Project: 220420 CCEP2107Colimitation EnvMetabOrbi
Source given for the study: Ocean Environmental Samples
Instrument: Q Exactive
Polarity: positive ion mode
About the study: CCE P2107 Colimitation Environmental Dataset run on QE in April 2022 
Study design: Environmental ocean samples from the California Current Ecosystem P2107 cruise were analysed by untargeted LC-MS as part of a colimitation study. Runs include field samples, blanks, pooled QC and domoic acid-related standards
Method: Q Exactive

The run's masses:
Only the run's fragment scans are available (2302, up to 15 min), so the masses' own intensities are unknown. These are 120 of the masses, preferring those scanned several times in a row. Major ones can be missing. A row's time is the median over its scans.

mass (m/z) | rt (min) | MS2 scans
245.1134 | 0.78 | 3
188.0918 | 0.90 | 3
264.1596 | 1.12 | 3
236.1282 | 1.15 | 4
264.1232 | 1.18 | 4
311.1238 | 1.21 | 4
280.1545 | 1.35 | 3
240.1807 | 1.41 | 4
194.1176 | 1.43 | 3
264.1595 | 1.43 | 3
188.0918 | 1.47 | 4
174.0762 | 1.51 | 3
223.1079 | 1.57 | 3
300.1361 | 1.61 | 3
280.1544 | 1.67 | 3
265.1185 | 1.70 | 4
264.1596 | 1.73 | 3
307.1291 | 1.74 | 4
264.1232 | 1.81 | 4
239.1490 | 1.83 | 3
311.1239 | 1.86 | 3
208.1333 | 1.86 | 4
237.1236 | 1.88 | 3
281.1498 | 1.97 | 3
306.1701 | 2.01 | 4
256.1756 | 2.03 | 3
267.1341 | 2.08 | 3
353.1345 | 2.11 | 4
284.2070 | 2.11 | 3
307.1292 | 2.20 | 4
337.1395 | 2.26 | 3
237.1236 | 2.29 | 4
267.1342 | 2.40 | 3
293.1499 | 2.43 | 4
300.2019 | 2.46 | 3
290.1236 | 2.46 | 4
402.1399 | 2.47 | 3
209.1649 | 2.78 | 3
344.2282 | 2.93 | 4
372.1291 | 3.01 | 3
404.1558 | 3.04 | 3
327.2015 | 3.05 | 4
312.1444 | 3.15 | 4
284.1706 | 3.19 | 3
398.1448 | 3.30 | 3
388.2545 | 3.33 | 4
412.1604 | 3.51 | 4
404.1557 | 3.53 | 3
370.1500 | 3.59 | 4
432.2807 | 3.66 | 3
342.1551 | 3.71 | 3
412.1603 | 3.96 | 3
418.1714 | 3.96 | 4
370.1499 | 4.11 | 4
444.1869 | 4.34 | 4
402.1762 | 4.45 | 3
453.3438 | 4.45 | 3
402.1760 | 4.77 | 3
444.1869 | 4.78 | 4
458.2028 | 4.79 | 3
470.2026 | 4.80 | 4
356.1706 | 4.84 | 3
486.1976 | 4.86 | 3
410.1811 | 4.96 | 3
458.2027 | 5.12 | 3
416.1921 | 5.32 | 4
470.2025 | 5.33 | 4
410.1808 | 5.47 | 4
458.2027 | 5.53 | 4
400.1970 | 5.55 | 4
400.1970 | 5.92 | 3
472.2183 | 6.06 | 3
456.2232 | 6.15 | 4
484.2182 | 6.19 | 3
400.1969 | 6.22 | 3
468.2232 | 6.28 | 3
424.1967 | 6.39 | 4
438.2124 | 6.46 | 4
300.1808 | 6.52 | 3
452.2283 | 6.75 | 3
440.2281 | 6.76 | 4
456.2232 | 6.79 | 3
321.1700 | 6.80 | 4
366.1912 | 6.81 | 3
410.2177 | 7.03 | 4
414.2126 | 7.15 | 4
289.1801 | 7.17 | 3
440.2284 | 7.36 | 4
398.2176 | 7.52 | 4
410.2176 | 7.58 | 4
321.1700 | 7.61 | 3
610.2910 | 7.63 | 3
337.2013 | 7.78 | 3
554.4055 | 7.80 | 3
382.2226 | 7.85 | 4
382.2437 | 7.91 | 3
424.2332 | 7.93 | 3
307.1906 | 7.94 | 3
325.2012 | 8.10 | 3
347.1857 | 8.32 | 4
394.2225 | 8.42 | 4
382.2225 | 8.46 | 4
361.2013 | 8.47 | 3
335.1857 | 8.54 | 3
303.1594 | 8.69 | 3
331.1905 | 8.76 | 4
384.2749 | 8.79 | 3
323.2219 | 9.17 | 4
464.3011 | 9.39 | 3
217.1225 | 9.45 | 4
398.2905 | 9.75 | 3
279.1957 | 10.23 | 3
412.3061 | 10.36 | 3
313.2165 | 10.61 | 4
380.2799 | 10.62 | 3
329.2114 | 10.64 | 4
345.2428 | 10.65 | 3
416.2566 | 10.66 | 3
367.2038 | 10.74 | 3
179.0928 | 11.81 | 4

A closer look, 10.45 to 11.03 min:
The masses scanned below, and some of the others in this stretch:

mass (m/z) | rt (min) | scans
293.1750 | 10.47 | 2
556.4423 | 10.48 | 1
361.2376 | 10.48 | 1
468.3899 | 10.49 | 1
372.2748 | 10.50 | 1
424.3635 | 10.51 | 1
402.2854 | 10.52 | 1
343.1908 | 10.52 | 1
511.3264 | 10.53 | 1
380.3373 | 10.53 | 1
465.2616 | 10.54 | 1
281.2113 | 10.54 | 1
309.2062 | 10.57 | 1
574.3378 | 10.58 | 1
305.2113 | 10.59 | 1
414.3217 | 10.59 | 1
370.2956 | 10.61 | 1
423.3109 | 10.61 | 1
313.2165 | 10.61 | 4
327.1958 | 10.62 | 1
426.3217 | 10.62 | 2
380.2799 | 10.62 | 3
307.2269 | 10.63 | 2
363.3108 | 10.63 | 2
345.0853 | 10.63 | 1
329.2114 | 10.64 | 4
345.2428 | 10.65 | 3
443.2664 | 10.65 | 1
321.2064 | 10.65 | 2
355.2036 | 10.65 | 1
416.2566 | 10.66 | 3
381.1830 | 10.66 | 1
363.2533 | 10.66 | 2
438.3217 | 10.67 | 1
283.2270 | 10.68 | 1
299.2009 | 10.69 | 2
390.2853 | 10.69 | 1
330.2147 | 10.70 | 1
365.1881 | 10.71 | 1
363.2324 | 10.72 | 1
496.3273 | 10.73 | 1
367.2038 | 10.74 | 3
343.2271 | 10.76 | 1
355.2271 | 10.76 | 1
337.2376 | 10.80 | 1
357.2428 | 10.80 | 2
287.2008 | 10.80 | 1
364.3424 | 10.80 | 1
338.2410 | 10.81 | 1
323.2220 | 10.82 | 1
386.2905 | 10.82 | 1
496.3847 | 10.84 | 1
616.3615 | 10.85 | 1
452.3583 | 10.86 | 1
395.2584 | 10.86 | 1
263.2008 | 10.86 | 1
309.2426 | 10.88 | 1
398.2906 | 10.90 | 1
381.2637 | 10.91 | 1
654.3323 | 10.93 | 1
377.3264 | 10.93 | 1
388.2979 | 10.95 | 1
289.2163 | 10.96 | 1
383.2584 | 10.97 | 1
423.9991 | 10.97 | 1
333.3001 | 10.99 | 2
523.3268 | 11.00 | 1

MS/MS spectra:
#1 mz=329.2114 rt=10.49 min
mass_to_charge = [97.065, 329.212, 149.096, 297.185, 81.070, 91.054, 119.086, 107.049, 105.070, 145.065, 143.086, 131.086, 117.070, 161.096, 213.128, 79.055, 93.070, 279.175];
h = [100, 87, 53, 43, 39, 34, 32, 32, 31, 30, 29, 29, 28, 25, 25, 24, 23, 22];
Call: Ion formula C21H29O3+; adduct and structure open. Confidence 1.00.
Fragment ions: 329.212 C21H29O3+ precursor | 297.185 C20H25O2+ (loss of CH4O) | 279.175 C20H23O+ | 213.128 C15H17O+ | 161.096 C11H13O+ | 149.096 C10H13O+ | 145.065 C10H9O+ | 143.086 C11H11+ | 131.086 C10H11+ | 119.086 C9H11+ | 117.070 C9H9+ | 107.049 C7H7O+ | 105.070 C8H9+ | 97.065 C6H9O+ | 93.070 C7H9+ | 91.054 C7H7+ | 81.070 C6H9+ | 79.055 C6H7+

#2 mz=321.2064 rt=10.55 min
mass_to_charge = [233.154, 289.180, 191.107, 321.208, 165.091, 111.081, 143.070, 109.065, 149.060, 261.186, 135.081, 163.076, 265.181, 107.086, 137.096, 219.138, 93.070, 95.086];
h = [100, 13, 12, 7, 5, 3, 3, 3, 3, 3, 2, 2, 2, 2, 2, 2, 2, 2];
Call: Ion formula C19H29O4+; adduct and structure open. Confidence 0.99.
Fragment ions: 321.208 C19H29O4+ precursor | 289.180 C18H25O3+ (loss of CH4O) | 233.154 C15H21O2+ (loss of C4H8O2) | 191.107 C12H15O2+ | 165.091 C10H13O2+

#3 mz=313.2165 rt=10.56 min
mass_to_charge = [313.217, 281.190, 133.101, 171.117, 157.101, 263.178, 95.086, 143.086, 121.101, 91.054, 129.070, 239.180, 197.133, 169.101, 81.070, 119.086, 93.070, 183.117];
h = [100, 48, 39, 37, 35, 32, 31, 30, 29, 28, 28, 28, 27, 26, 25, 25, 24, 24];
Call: Ion formula C21H29O2+; adduct and structure open. Confidence 1.00.
Fragment ions: 313.217 C21H29O2+ precursor | 281.190 C20H25O+ (loss of CH4O) | 239.180 C18H23+ (loss of C3H6O2) | 197.133 C15H17+ | 183.117 C14H15+ | 171.117 C13H15+ | 169.101 C13H13+ | 157.101 C12H13+ | 143.086 C11H11+ | 133.101 C10H13+ | 129.070 C10H9+ | 121.101 C9H13+ | 119.086 C9H11+ | 95.086 C7H11+ | 93.070 C7H9+ | 91.054 C7H7+ | 81.070 C6H9+

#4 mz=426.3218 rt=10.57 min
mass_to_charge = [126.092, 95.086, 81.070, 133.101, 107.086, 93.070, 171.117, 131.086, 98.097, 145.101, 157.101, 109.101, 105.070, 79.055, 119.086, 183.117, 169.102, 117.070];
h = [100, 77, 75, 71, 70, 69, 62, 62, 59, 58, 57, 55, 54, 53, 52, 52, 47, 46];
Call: Ion formula C24H44NO5+; adduct and structure open. Confidence 0.99.
Fragment ions: 183.117 C14H15+ | 171.117 C13H15+ | 169.102 C13H13+ | 157.101 C12H13+ | 145.101 C11H13+ | 133.101 C10H13+ | 131.086 C10H11+ | 119.086 C9H11+ | 117.070 C9H9+ | 109.101 C8H13+ | 107.086 C8H11+ | 105.070 C8H9+ | 95.086 C7H11+ | 93.070 C7H9+ | 81.070 C6H9+ | 79.055 C6H7+

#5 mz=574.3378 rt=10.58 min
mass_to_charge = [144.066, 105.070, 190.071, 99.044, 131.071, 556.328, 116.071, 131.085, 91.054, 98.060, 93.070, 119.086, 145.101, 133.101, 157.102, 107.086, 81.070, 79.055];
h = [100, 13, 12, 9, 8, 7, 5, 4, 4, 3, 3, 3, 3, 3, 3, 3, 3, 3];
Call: Ion formula C32H48NO8+; adduct and structure open. Confidence 0.91.
Fragment ions: 556.328 C32H46NO7+ (loss of H2O) | 190.071 C7H12NO5+ | 144.066 C6H10NO3+ | 131.071 C6H11O3+ | 116.071 C5H10NO2+ | 105.070 C8H9+ | 99.044 C5H7O2+

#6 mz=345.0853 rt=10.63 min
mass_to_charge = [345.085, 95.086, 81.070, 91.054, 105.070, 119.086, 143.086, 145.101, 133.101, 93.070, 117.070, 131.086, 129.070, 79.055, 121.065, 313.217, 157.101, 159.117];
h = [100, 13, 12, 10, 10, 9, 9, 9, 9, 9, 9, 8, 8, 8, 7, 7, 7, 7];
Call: Ranked ion formulas (unconfirmed): C19H22BrO+, score 0.14. Small ions: 143.086 C11H11+, 133.101 C10H13+, 131.086 C10H11+, 129.070 C10H9+, 121.065 C8H9O+, 119.086 C9H11+, 117.070 C9H9+, 105.070 C8H9+, 95.086 C7H11+, 93.070 C7H9+, 91.054 C7H7+, 81.070 C6H9+, 79.055 C6H7+.

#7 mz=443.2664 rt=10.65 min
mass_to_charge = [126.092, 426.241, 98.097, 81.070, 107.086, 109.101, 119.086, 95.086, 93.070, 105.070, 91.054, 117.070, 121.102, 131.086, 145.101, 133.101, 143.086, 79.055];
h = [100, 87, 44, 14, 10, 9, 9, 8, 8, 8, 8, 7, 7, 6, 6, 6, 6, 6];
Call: Ranked ion formulas (unconfirmed): C27H36N2NaO2+, score 0.14. Mass differences fit NH3 to 426.241. Small ions: 145.101 C11H13+, 133.101 C10H13+, 131.086 C10H11+, 126.092 C7H12NO+, 121.102 C9H13+, 119.086 C9H11+, 117.070 C9H9+, 109.101 C8H13+, 107.086 C8H11+, 105.070 C8H9+, 98.097 C6H12N+, 95.086 C7H11+, 93.070 C7H9+, 91.054 C7H7+, 81.070 C6H9+, 79.055 C6H7+.

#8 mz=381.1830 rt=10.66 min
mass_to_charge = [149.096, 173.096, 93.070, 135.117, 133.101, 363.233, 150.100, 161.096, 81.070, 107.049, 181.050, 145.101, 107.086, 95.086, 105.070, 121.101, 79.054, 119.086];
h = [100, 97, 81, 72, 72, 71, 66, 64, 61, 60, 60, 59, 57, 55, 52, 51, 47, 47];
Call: Ion formula probably C22H30KO3+. This ion alone may not settle the call. Confidence 0.53.
Fragment ions: 173.096 C12H13O+ | 161.096 C11H13O+ | 149.096 C10H13O+ | 145.101 C11H13+ | 135.117 C10H15+ | 133.101 C10H13+ | 121.101 C9H13+ | 119.086 C9H11+ | 107.086 C8H11+ | 107.049 C7H7O+ | 105.070 C8H9+ | 95.086 C7H11+ | 93.070 C7H9+ | 81.070 C6H9+ | 79.054 C6H7+

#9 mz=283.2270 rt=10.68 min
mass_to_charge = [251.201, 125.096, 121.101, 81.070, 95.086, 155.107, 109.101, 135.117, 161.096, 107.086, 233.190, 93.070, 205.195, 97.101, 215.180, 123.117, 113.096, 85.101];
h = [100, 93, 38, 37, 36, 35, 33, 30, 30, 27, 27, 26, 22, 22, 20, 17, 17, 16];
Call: A weak lead: FA 16:2;O methyl ester, C17H30O3, [M+H]+. Confidence 0.83.
Fragment ions: 251.201 C16H27O2+ (loss of CH4O) | 233.190 C16H25O+ | 215.180 C16H23+ | 205.195 C15H25+ (loss of C2H6O3) | 155.107 C9H15O2+ | 135.117 C10H15+ | 125.096 C8H13O+ | 123.117 C9H15+ | 121.101 C9H13+ | 113.096 C7H13O+ | 109.101 C8H13+ | 107.086 C8H11+ | 97.101 C7H13+ | 95.086 C7H11+ | 93.070 C7H9+ | 85.101 C6H13+ | 81.070 C6H9+

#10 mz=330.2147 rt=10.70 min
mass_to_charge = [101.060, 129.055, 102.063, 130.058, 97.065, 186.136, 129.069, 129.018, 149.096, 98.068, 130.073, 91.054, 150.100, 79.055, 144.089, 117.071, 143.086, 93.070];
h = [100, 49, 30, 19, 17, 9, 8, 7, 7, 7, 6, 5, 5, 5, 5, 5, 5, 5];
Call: Ion formula C21H29O3+; adduct and structure open. What was isolated is the M+1 isotope of that ion. Confidence 0.90.

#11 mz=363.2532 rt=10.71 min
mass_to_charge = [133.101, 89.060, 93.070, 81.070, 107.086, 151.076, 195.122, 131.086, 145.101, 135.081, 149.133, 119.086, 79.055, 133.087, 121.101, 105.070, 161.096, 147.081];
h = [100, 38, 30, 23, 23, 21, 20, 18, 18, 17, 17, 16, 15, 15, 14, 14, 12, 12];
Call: Ion C22H35O4+, likely [M+H]+ of C22H34O4; structure open. Confidence 0.87.
Fragment ions: 161.096 C11H13O+ | 151.076 C9H11O2+ | 149.133 C11H17+ | 147.081 C10H11O+ | 145.101 C11H13+ | 135.081 C9H11O+ | 133.101 C10H13+ | 131.086 C10H11+ | 121.101 C9H13+ | 119.086 C9H11+ | 107.086 C8H11+ | 105.070 C8H9+ | 93.070 C7H9+ | 81.070 C6H9+ | 79.055 C6H7+

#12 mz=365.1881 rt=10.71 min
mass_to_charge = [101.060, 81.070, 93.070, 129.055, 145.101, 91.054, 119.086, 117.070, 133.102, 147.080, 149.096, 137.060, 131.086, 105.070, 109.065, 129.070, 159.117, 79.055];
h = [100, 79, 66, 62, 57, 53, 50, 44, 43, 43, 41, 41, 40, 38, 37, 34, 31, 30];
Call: Ranked ion formulas (unconfirmed): C21H30ClO3+, score 0.17. Small ions: 159.117 C12H15+, 149.096 C10H13O+, 145.101 C11H13+, 137.060 C8H9O2+, 133.102 C10H13+, 131.086 C10H11+, 129.070 C10H9+, 129.055 C6H9O3+, 119.086 C9H11+, 117.070 C9H9+, 109.065 C7H9O+, 105.070 C8H9+, 101.060 C5H9O2+, 93.070 C7H9+, 91.054 C7H7+, 81.070 C6H9+, 79.055 C6H7+.

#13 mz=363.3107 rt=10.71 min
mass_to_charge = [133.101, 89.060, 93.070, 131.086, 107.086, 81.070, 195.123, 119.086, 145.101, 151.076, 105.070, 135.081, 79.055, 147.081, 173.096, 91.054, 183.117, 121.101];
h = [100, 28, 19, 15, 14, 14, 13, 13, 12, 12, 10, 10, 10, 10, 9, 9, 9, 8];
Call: Tentatively 3,6,9,12-Tetraoxatetracosan-1-ol, CCCCCCCCCCCCOCCOCCOCCOCCO or a related isomer (C20H42O5, [M+H]+). Confidence 0.55.
Fragment ions: 195.123 C8H19O5+ | 145.101 C11H13+ | 135.081 C9H11O+ | 133.101 C10H13+ | 131.086 C10H11+ | 121.101 C9H13+ | 119.086 C9H11+ | 107.086 C8H11+ | 105.070 C8H9+ | 93.070 C7H9+ | 91.054 C7H7+ | 81.070 C6H9+ | 79.055 C6H7+

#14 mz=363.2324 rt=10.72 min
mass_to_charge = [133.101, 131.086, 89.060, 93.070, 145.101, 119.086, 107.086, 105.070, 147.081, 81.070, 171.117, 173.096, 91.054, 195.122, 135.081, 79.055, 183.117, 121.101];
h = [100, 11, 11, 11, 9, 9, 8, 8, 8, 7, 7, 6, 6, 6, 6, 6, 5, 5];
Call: Ion formula probably C25H31O2+. Confidence 0.61.
Fragment ions: 183.117 C14H15+ | 173.096 C12H13O+ | 171.117 C13H15+ | 147.081 C10H11O+ | 145.101 C11H13+ | 135.081 C9H11O+ | 133.101 C10H13+ | 131.086 C10H11+ | 121.101 C9H13+ | 119.086 C9H11+ | 107.086 C8H11+ | 105.070 C8H9+ | 93.070 C7H9+ | 91.054 C7H7+ | 81.070 C6H9+ | 79.055 C6H7+

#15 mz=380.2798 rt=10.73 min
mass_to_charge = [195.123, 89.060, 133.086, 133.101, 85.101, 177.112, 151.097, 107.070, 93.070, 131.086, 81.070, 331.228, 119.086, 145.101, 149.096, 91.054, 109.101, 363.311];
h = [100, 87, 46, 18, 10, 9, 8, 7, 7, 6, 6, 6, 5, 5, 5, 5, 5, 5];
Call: Comes out with scan 11, and together they fit one molecule, C22H34O4, as [M+H]+ there and [M+NH4]+ here. So this ion is probably C22H38NO4+.
Fragment ions: 331.228 C21H31O3+ | 151.097 C6H15O4+ | 149.096 C10H13O+ | 145.101 C11H13+ | 133.101 C10H13+ | 131.086 C10H11+ | 119.086 C9H11+ | 109.101 C8H13+ | 107.070 C4H11O3+ | 93.070 C7H9+ | 91.054 C7H7+ | 85.101 C6H13+ | 81.070 C6H9+

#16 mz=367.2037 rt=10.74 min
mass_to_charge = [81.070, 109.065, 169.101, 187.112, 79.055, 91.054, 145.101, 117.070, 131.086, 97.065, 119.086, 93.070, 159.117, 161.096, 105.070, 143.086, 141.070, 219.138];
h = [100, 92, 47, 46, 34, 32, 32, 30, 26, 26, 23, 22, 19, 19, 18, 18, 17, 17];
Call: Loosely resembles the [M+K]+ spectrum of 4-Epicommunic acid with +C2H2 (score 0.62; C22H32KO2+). Ranked ion formulas (unconfirmed): C20H32O4P+, score 0.24. Small ions: 169.101 C13H13+, 159.117 C12H15+, 145.101 C11H13+, 143.086 C11H11+, 141.070 C11H9+, 131.086 C10H11+, 119.086 C9H11+, 117.070 C9H9+, 109.065 C7H9O+, 105.070 C8H9+, 97.065 C6H9O+, 93.070 C7H9+, 91.054 C7H7+, 81.070 C6H9+, 79.055 C6H7+.

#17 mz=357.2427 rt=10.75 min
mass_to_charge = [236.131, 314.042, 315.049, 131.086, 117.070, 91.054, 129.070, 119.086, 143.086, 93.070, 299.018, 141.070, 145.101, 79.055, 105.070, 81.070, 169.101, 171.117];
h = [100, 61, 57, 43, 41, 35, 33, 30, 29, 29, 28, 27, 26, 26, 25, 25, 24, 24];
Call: Ion formula probably C23H33O3+. A better scan would help confirm this. Confidence 0.74.
Fragment ions: 171.117 C13H15+ | 169.101 C13H13+ | 145.101 C11H13+ | 143.086 C11H11+ | 141.070 C11H9+ | 131.086 C10H11+ | 129.070 C10H9+ | 119.086 C9H11+ | 117.070 C9H9+ | 105.070 C8H9+ | 93.070 C7H9+ | 91.054 C7H7+ | 81.070 C6H9+ | 79.055 C6H7+

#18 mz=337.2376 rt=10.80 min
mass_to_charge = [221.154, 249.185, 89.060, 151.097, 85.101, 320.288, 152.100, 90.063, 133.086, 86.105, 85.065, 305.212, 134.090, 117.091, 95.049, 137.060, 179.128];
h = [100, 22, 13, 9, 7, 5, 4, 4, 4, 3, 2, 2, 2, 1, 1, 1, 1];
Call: Ion C20H33O4+, likely [M+H]+ of C20H32O4; structure open. Confidence 0.88.
Fragment ions: 249.185 C16H25O2+ (loss of C4H8O2) | 221.154 C14H21O2+ | 151.097 C6H15O4+ | 85.101 C6H13+

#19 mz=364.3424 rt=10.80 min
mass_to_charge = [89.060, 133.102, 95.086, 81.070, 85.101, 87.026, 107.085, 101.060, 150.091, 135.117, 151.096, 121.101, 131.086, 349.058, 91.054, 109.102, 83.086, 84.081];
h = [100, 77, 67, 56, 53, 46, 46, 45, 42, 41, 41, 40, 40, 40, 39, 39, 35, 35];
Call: Ion formula probably C20H46NO4+. A better scan would help confirm this. Confidence 0.74.
Fragment ions: 151.096 C6H15O4+ | 135.117 C10H15+ | 133.102 C10H13+ | 121.101 C9H13+ | 109.102 C8H13+ | 107.085 C8H11+ | 101.060 C5H9O2+ | 95.086 C7H11+ | 91.054 C7H7+ | 85.101 C6H13+ | 83.086 C6H11+ | 81.070 C6H9+

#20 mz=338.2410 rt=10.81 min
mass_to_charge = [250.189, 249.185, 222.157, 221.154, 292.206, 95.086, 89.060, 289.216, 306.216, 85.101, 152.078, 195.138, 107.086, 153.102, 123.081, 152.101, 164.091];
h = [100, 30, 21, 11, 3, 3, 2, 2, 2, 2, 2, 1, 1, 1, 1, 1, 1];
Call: Ion formula C20H33O4+; adduct and structure open. What was isolated is the M+1 isotope of that ion.

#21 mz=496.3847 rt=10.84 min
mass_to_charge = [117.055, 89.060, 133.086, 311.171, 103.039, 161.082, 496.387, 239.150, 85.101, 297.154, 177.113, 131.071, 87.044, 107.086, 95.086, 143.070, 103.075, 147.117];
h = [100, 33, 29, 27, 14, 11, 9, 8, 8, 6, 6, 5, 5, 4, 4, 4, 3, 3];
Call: Ion C25H54NO8+, likely [M+NH4]+ of C25H50O8; structure open. Confidence 0.90.
Ranked candidates for C25H50O8 [M+NH4]+: CCCCCCCCCCCCOCCOCCOCCOCCOCCOCC(=O)OC 0.18 | none of these 0.82
Fragment ions: 496.387 C25H54NO8+ precursor | 311.171 C13H27O8+ | 297.154 C12H25O8+ | 239.150 C10H23O6+ | 177.113 C8H17O4+ | 133.086 C6H13O3+ | 131.071 C6H11O3+ | 117.055 C5H9O3+ | 103.039 C4H7O3+ | 89.060 C4H9O2+ | 87.044 C4H7O2+ | 85.101 C6H13+

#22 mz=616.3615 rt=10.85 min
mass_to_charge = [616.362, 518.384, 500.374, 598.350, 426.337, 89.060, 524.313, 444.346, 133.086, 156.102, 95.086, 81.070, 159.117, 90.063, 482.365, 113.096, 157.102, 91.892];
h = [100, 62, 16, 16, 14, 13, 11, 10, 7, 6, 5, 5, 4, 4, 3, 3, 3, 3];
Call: Ranked ion formulas (unconfirmed): C31H55NO9P+, score 0.83. If right, neutral C31H54NO9P, [M+H]+. If C31H55NO9P+: fragments: 598.350 C31H53NO8P+, 524.313 C28H47NO6P+, 518.384 C31H52NO5+, 444.346 C28H46NO3+, 426.337 C28H44NO2+, 159.117 C12H15+, 157.102 C12H13+, 156.102 C8H14NO2+, 113.096 C7H13O+, 95.086 C7H11+, 81.070 C6H9+. Mass differences fit H3PO4 to 518.384.

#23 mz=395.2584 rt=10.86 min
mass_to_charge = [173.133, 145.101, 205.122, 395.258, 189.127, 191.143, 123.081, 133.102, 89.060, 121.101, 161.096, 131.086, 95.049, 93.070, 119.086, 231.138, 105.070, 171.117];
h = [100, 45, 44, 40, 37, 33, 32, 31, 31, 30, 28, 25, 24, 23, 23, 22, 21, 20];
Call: Ion formula probably C26H35O3+. Confidence 0.82.
Fragment ions: 395.258 C26H35O3+ precursor | 231.138 C15H19O2+ | 205.122 C13H17O2+ | 191.143 C13H19O+ | 189.127 C13H17O+ | 173.133 C13H17+ | 171.117 C13H15+ | 161.096 C11H13O+ | 145.101 C11H13+ | 133.102 C10H13+ | 131.086 C10H11+ | 123.081 C8H11O+ | 121.101 C9H13+ | 119.086 C9H11+ | 105.070 C8H9+ | 95.049 C6H7O+ | 93.070 C7H9+

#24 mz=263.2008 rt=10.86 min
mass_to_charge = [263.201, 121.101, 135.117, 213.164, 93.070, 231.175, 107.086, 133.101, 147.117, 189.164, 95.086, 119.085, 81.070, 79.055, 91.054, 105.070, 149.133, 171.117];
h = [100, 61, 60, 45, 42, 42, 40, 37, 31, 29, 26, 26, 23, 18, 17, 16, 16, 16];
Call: Ion formula C17H27O2+; adduct and structure open. Confidence 1.00.
Fragment ions: 263.201 C17H27O2+ precursor | 231.175 C16H23O+ (loss of CH4O) | 213.164 C16H21+ | 189.164 C14H21+ (loss of C3H6O2) | 149.133 C11H17+ | 147.117 C11H15+ | 135.117 C10H15+ | 133.101 C10H13+ | 121.101 C9H13+ | 119.085 C9H11+ | 107.086 C8H11+ | 105.070 C8H9+ | 95.086 C7H11+ | 93.070 C7H9+ | 91.054 C7H7+ | 81.070 C6H9+ | 79.055 C6H7+

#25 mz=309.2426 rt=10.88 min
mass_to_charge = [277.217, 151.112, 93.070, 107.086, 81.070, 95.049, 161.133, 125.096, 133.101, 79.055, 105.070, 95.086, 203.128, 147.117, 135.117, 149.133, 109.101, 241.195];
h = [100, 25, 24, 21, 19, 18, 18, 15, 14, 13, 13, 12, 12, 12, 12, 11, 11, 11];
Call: Probably FA 18:3;O methyl ester, C19H32O3, as [M+H]+. Confidence 0.75.
Fragment ions: 277.217 C18H29O2+ (loss of CH4O) | 241.195 C18H25+ | 161.133 C12H17+ | 151.112 C10H15O+ | 149.133 C11H17+ | 147.117 C11H15+ | 135.117 C10H15+ | 133.101 C10H13+ | 125.096 C8H13O+ | 109.101 C8H13+ | 107.086 C8H11+ | 105.070 C8H9+ | 95.086 C7H11+ | 95.049 C6H7O+ | 93.070 C7H9+ | 81.070 C6H9+ | 79.055 C6H7+

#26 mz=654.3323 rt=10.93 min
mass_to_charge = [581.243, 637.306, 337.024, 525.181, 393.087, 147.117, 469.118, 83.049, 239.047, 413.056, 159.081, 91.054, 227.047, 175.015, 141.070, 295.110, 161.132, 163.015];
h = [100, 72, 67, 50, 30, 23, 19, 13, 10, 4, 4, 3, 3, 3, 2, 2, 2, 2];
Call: [M+NH4]+ of C33H50O8P2; best candidate, uncertain: CC(C)(C)c1ccc(OP2(=O)OCC3(CO2)COP(=O)(Oc2ccc(C(C)(C)C)cc2C(C)(C)C)OC3)c(C(C)(C)C)c1. Confidence 0.66. Class: Organic phosphoric acids and derivatives.
Ranked candidates for C33H50O8P2 [M+NH4]+: CC(C)(C)c1ccc(OP2(=O)OCC3(CO2)COP(=O)(Oc2ccc(C(C)(C)C)cc2C(C)(C)C)OC3)c(C(C)(C)C)c1 0.66 | none of these 0.34
Fragment ions: 637.306 C33H51O8P2+ (loss of NH3) | 581.243 C29H43O8P2+ (loss of C4H11N) | 525.181 C25H35O8P2+ | 469.118 C21H27O8P2+ | 413.056 C17H19O8P2+ | 393.087 C15H23O8P2+ | 337.024 C11H15O8P2+ | 239.047 C11H12O4P+ | 147.117 C11H15+ | 83.049 C5H7O+

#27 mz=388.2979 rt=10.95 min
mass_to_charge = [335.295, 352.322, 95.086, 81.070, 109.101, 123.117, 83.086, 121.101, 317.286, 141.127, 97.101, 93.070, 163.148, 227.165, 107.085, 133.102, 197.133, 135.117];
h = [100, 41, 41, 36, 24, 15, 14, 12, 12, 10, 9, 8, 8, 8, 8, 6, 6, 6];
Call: Mass differences fit HCl to 352.322. Small ions: 163.148 C12H19+, 141.127 C9H17O+, 135.117 C10H15+, 133.102 C10H13+, 123.117 C9H15+, 121.101 C9H13+, 109.101 C8H13+, 107.085 C8H11+, 97.101 C7H13+, 95.086 C7H11+, 93.070 C7H9+, 83.086 C6H11+, 81.070 C6H9+.

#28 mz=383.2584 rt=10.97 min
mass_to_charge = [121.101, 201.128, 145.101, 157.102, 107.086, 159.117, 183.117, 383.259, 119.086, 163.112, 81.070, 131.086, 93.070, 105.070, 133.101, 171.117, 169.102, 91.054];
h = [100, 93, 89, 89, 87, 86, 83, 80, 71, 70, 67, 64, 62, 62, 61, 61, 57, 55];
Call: Ion formula probably C25H35O3+. This ion alone may not settle the call. Confidence 0.73.
Fragment ions: 383.259 C25H35O3+ precursor | 201.128 C14H17O+ | 183.117 C14H15+ | 171.117 C13H15+ | 169.102 C13H13+ | 163.112 C11H15O+ | 159.117 C12H15+ | 157.102 C12H13+ | 145.101 C11H13+ | 133.101 C10H13+ | 131.086 C10H11+ | 121.101 C9H13+ | 119.086 C9H11+ | 107.086 C8H11+ | 105.070 C8H9+ | 93.070 C7H9+ | 91.054 C7H7+ | 81.070 C6H9+

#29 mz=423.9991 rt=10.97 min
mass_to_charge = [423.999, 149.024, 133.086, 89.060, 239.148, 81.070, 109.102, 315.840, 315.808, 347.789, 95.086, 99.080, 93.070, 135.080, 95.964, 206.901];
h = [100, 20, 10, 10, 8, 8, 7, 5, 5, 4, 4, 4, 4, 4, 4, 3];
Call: Small ions: 135.080 C9H11O+, 133.086 C6H13O3+, 109.102 C8H13+, 99.080 C6H11O+, 95.086 C7H11+, 93.070 C7H9+, 89.060 C4H9O2+, 81.070 C6H9+.

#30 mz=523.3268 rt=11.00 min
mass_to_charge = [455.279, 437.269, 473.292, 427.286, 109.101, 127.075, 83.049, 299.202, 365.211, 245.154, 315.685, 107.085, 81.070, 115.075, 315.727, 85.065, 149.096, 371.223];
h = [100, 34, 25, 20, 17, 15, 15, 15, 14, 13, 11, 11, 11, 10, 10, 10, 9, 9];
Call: Ion C29H47O8+, likely [M+H]+ of C29H46O8; structure open. Confidence 0.84.
Fragment ions: 455.279 C28H39O5+ | 437.269 C28H37O4+ | 299.202 C20H27O2+ | 245.154 C16H21O2+ | 149.096 C10H13O+ | 127.075 C7H11O2+ | 115.075 C6H11O2+ | 109.101 C8H13+ | 107.085 C8H11+ | 85.065 C5H9O+ | 83.049 C5H7O+ | 81.070 C6H9+

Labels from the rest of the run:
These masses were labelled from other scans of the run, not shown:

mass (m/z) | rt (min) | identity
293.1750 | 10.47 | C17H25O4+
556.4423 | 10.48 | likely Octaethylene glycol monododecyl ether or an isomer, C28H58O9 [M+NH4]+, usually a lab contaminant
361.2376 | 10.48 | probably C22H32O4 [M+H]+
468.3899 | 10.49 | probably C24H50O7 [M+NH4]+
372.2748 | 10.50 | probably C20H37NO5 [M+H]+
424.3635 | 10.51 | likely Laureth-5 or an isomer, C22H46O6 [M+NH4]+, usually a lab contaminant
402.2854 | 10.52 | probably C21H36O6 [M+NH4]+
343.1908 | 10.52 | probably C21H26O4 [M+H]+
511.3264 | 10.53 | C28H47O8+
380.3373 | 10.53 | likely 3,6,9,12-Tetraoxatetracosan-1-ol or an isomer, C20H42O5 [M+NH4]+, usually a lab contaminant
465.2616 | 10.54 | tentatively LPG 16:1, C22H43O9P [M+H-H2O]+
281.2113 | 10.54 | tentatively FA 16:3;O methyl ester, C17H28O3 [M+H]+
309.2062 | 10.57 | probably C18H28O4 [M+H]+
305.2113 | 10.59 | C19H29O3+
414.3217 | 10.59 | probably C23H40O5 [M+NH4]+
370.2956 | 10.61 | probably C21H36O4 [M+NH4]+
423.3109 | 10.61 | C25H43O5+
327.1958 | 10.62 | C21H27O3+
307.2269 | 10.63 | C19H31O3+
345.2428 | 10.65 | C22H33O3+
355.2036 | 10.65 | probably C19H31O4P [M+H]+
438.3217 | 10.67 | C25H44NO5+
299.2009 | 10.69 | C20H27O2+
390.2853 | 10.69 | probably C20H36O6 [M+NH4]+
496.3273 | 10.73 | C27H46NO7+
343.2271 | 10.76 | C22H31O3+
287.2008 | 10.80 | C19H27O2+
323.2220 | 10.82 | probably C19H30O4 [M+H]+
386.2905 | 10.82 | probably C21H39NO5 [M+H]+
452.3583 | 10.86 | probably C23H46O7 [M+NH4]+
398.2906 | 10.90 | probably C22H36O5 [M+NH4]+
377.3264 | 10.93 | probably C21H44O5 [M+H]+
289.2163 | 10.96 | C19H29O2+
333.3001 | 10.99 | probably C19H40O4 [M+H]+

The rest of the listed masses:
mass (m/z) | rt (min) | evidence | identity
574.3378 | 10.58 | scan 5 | C32H48NO8+
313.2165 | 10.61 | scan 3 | C21H29O2+
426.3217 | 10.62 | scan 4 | C24H44NO5+
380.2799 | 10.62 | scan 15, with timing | probably [M+NH4]+ of the molecule that gives 363.2533 (C22H34O4)
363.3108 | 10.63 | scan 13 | tentatively 3,6,9,12-Tetraoxatetracosan-1-ol or an isomer, C20H42O5 [M+H]+, usually a lab contaminant
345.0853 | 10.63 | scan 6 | no label
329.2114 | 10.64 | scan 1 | C21H29O3+
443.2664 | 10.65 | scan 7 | no label
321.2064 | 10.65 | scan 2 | C19H29O4+
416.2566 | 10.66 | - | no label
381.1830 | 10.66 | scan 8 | tentatively C22H30KO3+
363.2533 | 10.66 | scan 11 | probably C22H34O4 [M+H]+
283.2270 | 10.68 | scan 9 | tentatively FA 16:2;O methyl ester, C17H30O3 [M+H]+
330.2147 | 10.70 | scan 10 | perhaps an isotope peak of C21H29O3+
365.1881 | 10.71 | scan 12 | no label
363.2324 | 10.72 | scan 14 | tentatively C25H31O2+
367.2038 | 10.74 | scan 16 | no label
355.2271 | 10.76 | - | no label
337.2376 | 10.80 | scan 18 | probably C20H32O4 [M+H]+
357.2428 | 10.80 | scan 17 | tentatively C23H33O3+
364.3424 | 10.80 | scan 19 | tentatively C20H46NO4+
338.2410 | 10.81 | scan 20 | perhaps an isotope peak of C20H33O4+
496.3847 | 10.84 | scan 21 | probably C25H50O8 [M+NH4]+
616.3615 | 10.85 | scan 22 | no label
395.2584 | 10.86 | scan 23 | tentatively C26H35O3+
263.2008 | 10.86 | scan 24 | C17H27O2+
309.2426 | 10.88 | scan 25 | likely FA 18:3;O methyl ester, C19H32O3 [M+H]+
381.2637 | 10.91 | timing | probably [M+H]+ of the molecule that gives 398.2906 (C22H36O5)
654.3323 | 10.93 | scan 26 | tentatively CC(C)(C)c1ccc(OP2(=O)OCC3(CO2)COP(=O)(Oc2ccc(C(C)(C)C)cc2C(C)(C)C)OC3)c(C(C)(C)C)c1, C33H50O8P2 [M+NH4]+, usually a lab contaminant
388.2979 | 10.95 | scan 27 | no label
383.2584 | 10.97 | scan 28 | tentatively C25H35O3+
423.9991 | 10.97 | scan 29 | no label
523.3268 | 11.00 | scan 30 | probably C29H46O8 [M+H]+

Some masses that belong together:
- At 10.66 min, 2 masses probably come from one molecule, C22H34O4: 363.2533 [M+H]+ and 380.2799 [M+NH4]+.
- At 10.90 min, 2 masses probably come from one molecule, C22H36O5: 398.2906 [M+NH4]+ and 381.2637 [M+H]+.